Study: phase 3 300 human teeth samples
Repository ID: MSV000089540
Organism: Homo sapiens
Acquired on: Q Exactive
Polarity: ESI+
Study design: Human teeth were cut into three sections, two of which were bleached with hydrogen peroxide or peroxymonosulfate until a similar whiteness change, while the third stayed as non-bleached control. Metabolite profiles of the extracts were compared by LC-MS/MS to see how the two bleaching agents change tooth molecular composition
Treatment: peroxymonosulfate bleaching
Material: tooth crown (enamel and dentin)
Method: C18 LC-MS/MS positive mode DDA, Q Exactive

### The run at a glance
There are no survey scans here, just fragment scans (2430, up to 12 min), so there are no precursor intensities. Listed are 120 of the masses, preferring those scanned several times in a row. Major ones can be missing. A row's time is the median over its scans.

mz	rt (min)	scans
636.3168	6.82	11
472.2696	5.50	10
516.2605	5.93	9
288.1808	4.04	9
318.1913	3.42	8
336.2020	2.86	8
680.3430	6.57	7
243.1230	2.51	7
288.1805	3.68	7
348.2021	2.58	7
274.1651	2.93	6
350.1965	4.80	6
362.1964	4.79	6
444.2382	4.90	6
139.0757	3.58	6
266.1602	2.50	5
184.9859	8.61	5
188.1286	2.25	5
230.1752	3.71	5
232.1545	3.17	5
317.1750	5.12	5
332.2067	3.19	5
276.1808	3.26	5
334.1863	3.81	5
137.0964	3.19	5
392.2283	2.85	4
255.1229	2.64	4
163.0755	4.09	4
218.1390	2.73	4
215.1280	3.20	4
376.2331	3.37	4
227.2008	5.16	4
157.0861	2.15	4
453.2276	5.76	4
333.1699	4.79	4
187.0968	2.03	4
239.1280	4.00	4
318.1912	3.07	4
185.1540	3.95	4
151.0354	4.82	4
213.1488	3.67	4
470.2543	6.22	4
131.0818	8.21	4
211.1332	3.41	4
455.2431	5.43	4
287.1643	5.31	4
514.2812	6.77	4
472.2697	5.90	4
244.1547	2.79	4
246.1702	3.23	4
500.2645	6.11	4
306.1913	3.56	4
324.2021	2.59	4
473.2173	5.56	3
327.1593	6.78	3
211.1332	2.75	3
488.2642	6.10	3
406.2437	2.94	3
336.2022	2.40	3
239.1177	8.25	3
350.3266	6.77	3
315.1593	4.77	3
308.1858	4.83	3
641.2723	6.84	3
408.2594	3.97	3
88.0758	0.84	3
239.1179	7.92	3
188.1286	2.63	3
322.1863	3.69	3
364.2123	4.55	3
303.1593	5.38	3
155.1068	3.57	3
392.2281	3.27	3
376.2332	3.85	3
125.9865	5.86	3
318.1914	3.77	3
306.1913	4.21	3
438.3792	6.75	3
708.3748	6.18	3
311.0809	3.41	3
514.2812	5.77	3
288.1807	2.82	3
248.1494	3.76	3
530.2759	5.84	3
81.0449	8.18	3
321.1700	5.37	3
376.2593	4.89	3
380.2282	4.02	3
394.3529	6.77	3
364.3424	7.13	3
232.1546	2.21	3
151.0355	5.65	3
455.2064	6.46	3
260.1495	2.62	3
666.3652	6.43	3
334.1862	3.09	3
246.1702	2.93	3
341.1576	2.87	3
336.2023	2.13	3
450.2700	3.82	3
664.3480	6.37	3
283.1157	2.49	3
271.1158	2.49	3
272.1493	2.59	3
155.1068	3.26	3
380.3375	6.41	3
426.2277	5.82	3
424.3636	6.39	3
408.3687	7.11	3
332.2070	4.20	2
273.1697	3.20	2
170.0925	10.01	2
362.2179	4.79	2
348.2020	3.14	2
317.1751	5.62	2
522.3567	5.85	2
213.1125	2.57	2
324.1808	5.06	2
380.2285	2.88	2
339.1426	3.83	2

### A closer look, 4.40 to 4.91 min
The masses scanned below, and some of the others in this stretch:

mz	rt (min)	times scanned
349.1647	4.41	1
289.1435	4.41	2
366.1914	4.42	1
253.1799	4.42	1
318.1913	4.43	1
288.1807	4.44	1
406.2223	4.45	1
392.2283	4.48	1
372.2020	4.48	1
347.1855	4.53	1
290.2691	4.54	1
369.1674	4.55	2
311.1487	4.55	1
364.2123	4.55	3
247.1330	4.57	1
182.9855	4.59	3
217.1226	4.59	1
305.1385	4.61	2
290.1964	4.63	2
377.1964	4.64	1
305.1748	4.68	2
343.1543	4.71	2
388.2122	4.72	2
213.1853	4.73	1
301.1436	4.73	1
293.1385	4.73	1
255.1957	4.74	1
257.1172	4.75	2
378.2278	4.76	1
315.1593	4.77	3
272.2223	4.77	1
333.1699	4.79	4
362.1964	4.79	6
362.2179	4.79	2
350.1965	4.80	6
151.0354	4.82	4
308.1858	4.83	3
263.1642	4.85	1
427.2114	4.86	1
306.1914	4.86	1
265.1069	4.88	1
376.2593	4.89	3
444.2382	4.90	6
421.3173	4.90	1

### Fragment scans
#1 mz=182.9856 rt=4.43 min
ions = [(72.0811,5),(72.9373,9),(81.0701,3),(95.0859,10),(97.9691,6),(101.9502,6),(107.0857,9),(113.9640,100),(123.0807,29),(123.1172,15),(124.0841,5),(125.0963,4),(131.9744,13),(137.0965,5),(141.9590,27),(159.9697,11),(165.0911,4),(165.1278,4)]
Probably not a sample metabolite as such: iron adduct ion, FeC5H7N2O2+.

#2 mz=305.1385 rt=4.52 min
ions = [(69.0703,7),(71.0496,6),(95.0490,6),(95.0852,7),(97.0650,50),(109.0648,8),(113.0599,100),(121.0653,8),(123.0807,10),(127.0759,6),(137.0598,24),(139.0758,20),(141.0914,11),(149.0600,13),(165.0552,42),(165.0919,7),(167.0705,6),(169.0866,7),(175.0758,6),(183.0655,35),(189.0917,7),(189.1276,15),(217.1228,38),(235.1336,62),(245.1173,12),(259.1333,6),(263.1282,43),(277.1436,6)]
The ion is C17H21O5+.
Peaks: 277.1436 C16H21O4+; 263.1282 C15H19O4+; 259.1333 C16H19O3+; 245.1173 C15H17O3+; 235.1336 C14H19O3+; 217.1228 C14H17O2+; 189.1276 C13H17O+; 189.0917 C12H13O2+; 183.0655 C9H11O4+; 175.0758 C11H11O2+; 169.0866 C9H13O3+; 167.0705 C9H11O3+; 165.0919 C10H13O2+; 165.0552 C9H9O3+; 149.0600 C9H9O2+; 141.0914 C8H13O2+; 139.0758 C8H11O2+; 137.0598 C8H9O2+; 127.0759 C7H11O2+; 121.0653 C8H9O+; 113.0599 C6H9O2+; 109.0648 C7H9O+; 97.0650 C6H9O+; 95.0852 C7H11+; 95.0490 C6H7O+; 71.0496 C4H7O+; 69.0703 C5H9+

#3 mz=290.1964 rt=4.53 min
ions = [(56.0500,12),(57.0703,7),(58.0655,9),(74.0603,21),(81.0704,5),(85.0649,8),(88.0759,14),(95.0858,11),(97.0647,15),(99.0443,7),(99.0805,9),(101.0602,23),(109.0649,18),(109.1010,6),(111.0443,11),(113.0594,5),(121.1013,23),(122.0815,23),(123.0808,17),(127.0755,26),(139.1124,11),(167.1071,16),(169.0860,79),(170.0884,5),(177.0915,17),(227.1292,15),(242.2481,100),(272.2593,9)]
Best ion formula, uncertain: C14H28NO5+.
Peaks: 227.1292 C12H19O4+; 177.0915 C11H13O2+; 139.1124 C9H15O+; 127.0755 C7H11O2+; 121.1013 C9H13+; 113.0594 C6H9O2+; 111.0443 C6H7O2+; 109.1010 C8H13+; 109.0649 C7H9O+; 101.0602 C5H9O2+; 99.0805 C6H11O+; 99.0443 C5H7O2+; 97.0647 C6H9O+; 95.0858 C7H11+; 85.0649 C5H9O+; 81.0704 C6H9+; 57.0703 C4H9+

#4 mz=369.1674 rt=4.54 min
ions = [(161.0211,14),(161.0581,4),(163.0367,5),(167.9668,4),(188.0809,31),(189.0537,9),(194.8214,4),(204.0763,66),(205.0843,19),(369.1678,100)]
C20H26NaO5+; most likely C20H26O5 as [M+Na]+. No structure assigned.
Peaks: 369.1678 C20H26NaO5+ precursor; 205.0843 C10H14NaO3+; 204.0763 C10H13NaO3+•; 188.0809 C10H13NaO2+•; 163.0367 C7H8NaO3+; 161.0581 C8H10NaO2+; 161.0211 C7H6NaO3+

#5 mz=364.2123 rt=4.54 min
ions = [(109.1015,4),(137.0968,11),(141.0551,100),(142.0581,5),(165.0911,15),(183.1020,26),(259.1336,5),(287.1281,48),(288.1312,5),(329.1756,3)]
Comes out with scan 4, and the two masses fit one molecule, C20H26O5, as [M+Na]+ there and [M+NH4]+ here. So this ion is probably C20H30NO5+.
Peaks: 287.1281 C17H19O4+; 259.1336 C16H19O3+; 183.1020 C10H15O3+; 165.0911 C10H13O2+; 141.0551 C7H9O3+; 137.0968 C9H13O+; 109.1015 C8H13+

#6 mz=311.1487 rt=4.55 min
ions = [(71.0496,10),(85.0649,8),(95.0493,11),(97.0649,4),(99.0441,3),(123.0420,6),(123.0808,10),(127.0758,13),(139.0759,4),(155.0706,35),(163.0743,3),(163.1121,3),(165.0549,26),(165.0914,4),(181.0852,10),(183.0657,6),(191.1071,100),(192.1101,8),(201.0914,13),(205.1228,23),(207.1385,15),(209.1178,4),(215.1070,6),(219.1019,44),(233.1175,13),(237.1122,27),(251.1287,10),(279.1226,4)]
Best ion formula, uncertain: C16H23O6+.
Peaks: 251.1287 C14H19O4+; 237.1122 C13H17O4+; 233.1175 C14H17O3+; 219.1019 C13H15O3+; 215.1070 C14H15O2+; 207.1385 C13H19O2+; 205.1228 C13H17O2+; 201.0914 C13H13O2+; 191.1071 C12H15O2+; 183.0657 C9H11O4+; 165.0914 C10H13O2+; 165.0549 C9H9O3+; 155.0706 C8H11O3+; 127.0758 C7H11O2+; 97.0649 C6H9O+; 95.0493 C6H7O+; 85.0649 C5H9O+; 71.0496 C4H7O+

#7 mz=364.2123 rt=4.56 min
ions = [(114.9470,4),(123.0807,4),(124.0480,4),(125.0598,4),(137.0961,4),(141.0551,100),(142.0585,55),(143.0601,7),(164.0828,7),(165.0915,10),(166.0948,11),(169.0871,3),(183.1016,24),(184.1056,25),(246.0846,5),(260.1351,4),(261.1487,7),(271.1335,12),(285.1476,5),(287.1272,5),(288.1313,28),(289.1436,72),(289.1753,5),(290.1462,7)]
Comes out with scan 4, and the two masses fit one molecule, C20H26O5, as [M+Na]+ there and [M+NH4]+ here. The ion is then C20H30NO5+.
Peaks: 289.1436 C17H21O4+; 271.1335 C17H19O3+; 261.1487 C16H21O3+; 183.1016 C10H15O3+; 165.0915 C10H13O2+; 141.0551 C7H9O3+; 125.0598 C7H9O2+

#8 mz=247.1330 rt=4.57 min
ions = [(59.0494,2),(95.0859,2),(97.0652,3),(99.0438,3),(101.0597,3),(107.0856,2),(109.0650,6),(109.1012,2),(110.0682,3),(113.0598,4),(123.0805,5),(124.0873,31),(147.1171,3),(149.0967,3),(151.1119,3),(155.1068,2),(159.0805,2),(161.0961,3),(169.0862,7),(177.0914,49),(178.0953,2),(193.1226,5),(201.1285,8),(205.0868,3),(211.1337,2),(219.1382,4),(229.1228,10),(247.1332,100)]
The ion is C15H19O3+.
Peaks: 247.1332 C15H19O3+ precursor; 229.1228 C15H17O2+; 219.1382 C14H19O2+; 205.0868 C12H13O3+; 201.1285 C14H17O+; 193.1226 C12H17O2+; 177.0914 C11H13O2+; 169.0862 C9H13O3+; 161.0961 C11H13O+; 159.0805 C11H11O+; 151.1119 C10H15O+; 149.0967 C10H13O+; 147.1171 C11H15+; 113.0598 C6H9O2+; 109.0650 C7H9O+; 107.0856 C8H11+; 101.0597 C5H9O2+; 99.0438 C5H7O2+; 97.0652 C6H9O+

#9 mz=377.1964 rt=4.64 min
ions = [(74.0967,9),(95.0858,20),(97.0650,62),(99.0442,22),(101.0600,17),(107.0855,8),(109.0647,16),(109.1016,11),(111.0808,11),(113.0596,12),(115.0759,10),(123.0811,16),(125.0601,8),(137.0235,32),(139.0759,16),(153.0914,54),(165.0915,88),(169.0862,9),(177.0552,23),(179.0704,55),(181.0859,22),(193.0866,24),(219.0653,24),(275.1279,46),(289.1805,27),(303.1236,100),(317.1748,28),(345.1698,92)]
C21H29O6+; most likely C21H28O6 as [M+H]+. No structure assigned.
Peaks: 345.1698 C20H25O5+; 317.1748 C19H25O4+; 303.1236 C17H19O5+; 289.1805 C18H25O3+; 275.1279 C16H19O4+; 219.0653 C12H11O4+; 193.0866 C11H13O3+; 181.0859 C10H13O3+; 179.0704 C10H11O3+; 177.0552 C10H9O3+; 169.0862 C9H13O3+; 165.0915 C10H13O2+; 153.0914 C9H13O2+; 139.0759 C8H11O2+; 137.0235 C7H5O3+; 125.0601 C7H9O2+; 115.0759 C6H11O2+; 113.0596 C6H9O2+; 111.0808 C7H11O+; 109.1016 C8H13+; 109.0647 C7H9O+; 107.0855 C8H11+; 101.0600 C5H9O2+; 99.0442 C5H7O2+; 97.0650 C6H9O+; 95.0858 C7H11+

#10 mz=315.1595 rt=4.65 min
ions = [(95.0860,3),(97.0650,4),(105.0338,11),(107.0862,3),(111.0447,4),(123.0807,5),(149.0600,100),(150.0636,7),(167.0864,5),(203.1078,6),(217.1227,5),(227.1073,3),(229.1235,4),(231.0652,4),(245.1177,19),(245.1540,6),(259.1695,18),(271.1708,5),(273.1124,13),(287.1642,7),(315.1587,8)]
Best ion formula, uncertain: C19H23O4+.
Peaks: 315.1587 C19H23O4+ precursor; 287.1642 C18H23O3+; 273.1124 C16H17O4+; 271.1708 C18H23O2+; 259.1695 C17H23O2+; 245.1540 C16H21O2+; 245.1177 C15H17O3+; 217.1227 C14H17O2+; 203.1078 C13H15O2+; 167.0864 C13H11+; 149.0600 C9H9O2+; 105.0338 C7H5O+; 97.0650 C6H9O+

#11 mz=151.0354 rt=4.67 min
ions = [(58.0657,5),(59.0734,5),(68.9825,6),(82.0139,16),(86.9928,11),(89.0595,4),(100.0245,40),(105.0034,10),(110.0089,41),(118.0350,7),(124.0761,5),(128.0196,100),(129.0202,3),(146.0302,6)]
Probably not a sample metabolite as such: magnesium adduct ion, MgC5H7N2O2+.

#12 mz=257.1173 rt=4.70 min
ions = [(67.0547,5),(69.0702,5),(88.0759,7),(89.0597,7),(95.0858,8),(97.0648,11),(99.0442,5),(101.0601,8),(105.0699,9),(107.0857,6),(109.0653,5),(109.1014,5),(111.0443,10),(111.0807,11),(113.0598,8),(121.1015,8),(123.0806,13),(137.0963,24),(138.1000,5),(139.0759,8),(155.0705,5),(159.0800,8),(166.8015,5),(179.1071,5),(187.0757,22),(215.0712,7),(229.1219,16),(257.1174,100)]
The ion is C16H17O3+.
Peaks: 257.1174 C16H17O3+ precursor; 229.1219 C15H17O2+; 215.0712 C13H11O3+; 187.0757 C12H11O2+; 159.0800 C11H11O+; 155.0705 C8H11O3+; 139.0759 C8H11O2+; 137.0963 C9H13O+; 121.1015 C9H13+; 113.0598 C6H9O2+; 111.0807 C7H11O+; 111.0443 C6H7O2+; 109.1014 C8H13+; 109.0653 C7H9O+; 107.0857 C8H11+; 105.0699 C8H9+; 101.0601 C5H9O2+; 99.0442 C5H7O2+; 97.0648 C6H9O+; 95.0858 C7H11+; 69.0702 C5H9+; 67.0547 C5H7+

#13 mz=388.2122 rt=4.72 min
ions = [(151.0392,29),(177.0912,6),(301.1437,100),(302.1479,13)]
Best ion formula, uncertain: C22H30NO5+.
Peaks: 301.1437 C18H21O4+; 177.0912 C11H13O2+; 151.0392 C8H7O3+

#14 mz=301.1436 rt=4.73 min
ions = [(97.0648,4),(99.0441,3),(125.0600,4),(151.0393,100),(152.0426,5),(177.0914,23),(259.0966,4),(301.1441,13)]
C18H21O4+; most likely C18H20O4 as [M+H]+. No structure assigned. Class: Benzene and substituted derivatives.
Peaks: 301.1441 C18H21O4+ precursor; 259.0966 C15H15O4+; 177.0914 C11H13O2+; 151.0393 C8H7O3+; 125.0600 C7H9O2+

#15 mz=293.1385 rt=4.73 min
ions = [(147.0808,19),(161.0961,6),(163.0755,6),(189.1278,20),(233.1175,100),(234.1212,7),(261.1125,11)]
C16H21O5+; most likely C16H20O5 as [M+H]+. No structure assigned.
Peaks: 261.1125 C15H17O4+; 233.1175 C14H17O3+; 189.1278 C13H17O+; 163.0755 C10H11O2+; 161.0961 C11H13O+; 147.0808 C10H11O+

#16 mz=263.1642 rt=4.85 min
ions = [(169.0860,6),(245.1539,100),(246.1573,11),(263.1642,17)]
The ion is C16H23O3+.
Peaks: 263.1642 C16H23O3+ precursor; 245.1539 C16H21O2+; 169.0860 C9H13O3+

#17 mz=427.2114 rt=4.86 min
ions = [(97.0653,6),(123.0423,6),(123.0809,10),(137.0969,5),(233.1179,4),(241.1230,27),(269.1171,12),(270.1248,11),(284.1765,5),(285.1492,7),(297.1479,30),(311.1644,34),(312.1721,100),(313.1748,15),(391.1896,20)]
Best ion formula, uncertain: C25H31O6+. This ion alone may not settle the call.
Peaks: 312.1721 C20H24O3+•; 311.1644 C20H23O3+; 285.1492 C18H21O3+; 270.1248 C17H18O3+•; 269.1171 C17H17O3+; 241.1230 C16H17O2+; 233.1179 C14H17O3+; 137.0969 C9H13O+; 97.0653 C6H9O+

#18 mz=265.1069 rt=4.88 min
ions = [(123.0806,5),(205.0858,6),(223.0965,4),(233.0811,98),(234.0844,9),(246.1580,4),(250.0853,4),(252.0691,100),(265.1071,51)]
C14H17O5+; most likely C14H16O5 as [M+H]+. No structure assigned.

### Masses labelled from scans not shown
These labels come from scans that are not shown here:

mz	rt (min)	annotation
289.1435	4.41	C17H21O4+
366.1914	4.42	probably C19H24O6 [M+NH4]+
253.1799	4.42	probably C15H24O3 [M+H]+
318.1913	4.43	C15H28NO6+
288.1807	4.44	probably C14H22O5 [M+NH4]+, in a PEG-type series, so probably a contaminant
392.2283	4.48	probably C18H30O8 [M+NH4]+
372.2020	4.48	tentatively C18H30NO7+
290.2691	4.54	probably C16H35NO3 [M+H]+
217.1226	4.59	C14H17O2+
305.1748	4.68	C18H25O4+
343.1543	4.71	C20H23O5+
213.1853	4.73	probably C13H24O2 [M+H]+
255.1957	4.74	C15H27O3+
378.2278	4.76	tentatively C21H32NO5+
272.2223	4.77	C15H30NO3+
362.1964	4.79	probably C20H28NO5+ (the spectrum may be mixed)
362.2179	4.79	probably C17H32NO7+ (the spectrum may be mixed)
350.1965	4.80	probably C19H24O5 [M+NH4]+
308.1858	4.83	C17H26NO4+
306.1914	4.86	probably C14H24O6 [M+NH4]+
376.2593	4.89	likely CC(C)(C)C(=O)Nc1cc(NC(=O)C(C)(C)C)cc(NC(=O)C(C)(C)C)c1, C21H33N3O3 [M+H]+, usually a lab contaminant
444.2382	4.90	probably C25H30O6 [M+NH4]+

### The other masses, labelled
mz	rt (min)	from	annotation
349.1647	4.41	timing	probably [M+H]+ of the molecule that gives 366.1914 (C19H24O6)
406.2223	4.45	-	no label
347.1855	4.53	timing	probably [M+H]+ of the molecule that gives 364.2123 (C20H26O5)
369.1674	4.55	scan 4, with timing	probably [M+Na]+ of the molecule that gives 364.2123 (C20H26O5)
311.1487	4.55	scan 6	tentatively C16H23O6+
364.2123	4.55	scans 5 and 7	probably C20H26O5 [M+NH4]+
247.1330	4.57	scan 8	C15H19O3+
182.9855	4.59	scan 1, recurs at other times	probably an iron adduct ion (perhaps background, or a peak's tail)
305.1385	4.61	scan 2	C17H21O5+
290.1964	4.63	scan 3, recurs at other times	tentatively C14H28NO5+ (perhaps background, or a peak's tail)
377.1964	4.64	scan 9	probably C21H28O6 [M+H]+
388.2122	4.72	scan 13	tentatively C22H30NO5+
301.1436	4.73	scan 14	probably C18H20O4 [M+H]+
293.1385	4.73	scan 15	probably C16H20O5 [M+H]+
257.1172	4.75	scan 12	C16H17O3+
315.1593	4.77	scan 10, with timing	probably [M+H-H2O]+ of the molecule that gives 350.1965 (C19H24O5)
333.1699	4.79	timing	probably [M+H]+ of the molecule that gives 350.1965 (C19H24O5)
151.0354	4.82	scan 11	probably a magnesium adduct ion
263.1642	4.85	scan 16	C16H23O3+
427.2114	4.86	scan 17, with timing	probably [M+H]+ of the molecule that gives 444.2382 (C25H30O6)
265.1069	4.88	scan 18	probably C14H16O5 [M+H]+
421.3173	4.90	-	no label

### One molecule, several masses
- At 4.42 min, 2 masses probably come from one molecule, C19H24O6: 366.1914 [M+NH4]+ and 349.1647 [M+H]+.
- At 4.55 min, 3 masses probably come from one molecule, C20H26O5: 364.2123 [M+NH4]+, 347.1855 [M+H]+ and 369.1674 [M+Na]+.
- At 4.80 min, 3 masses probably come from one molecule, C19H24O5: 350.1965 [M+NH4]+, 333.1699 [M+H]+ and 315.1593 [M+H-H2O]+.
- At 4.90 min, 2 masses probably come from one molecule, C25H30O6: 444.2382 [M+NH4]+ and 427.2114 [M+H]+.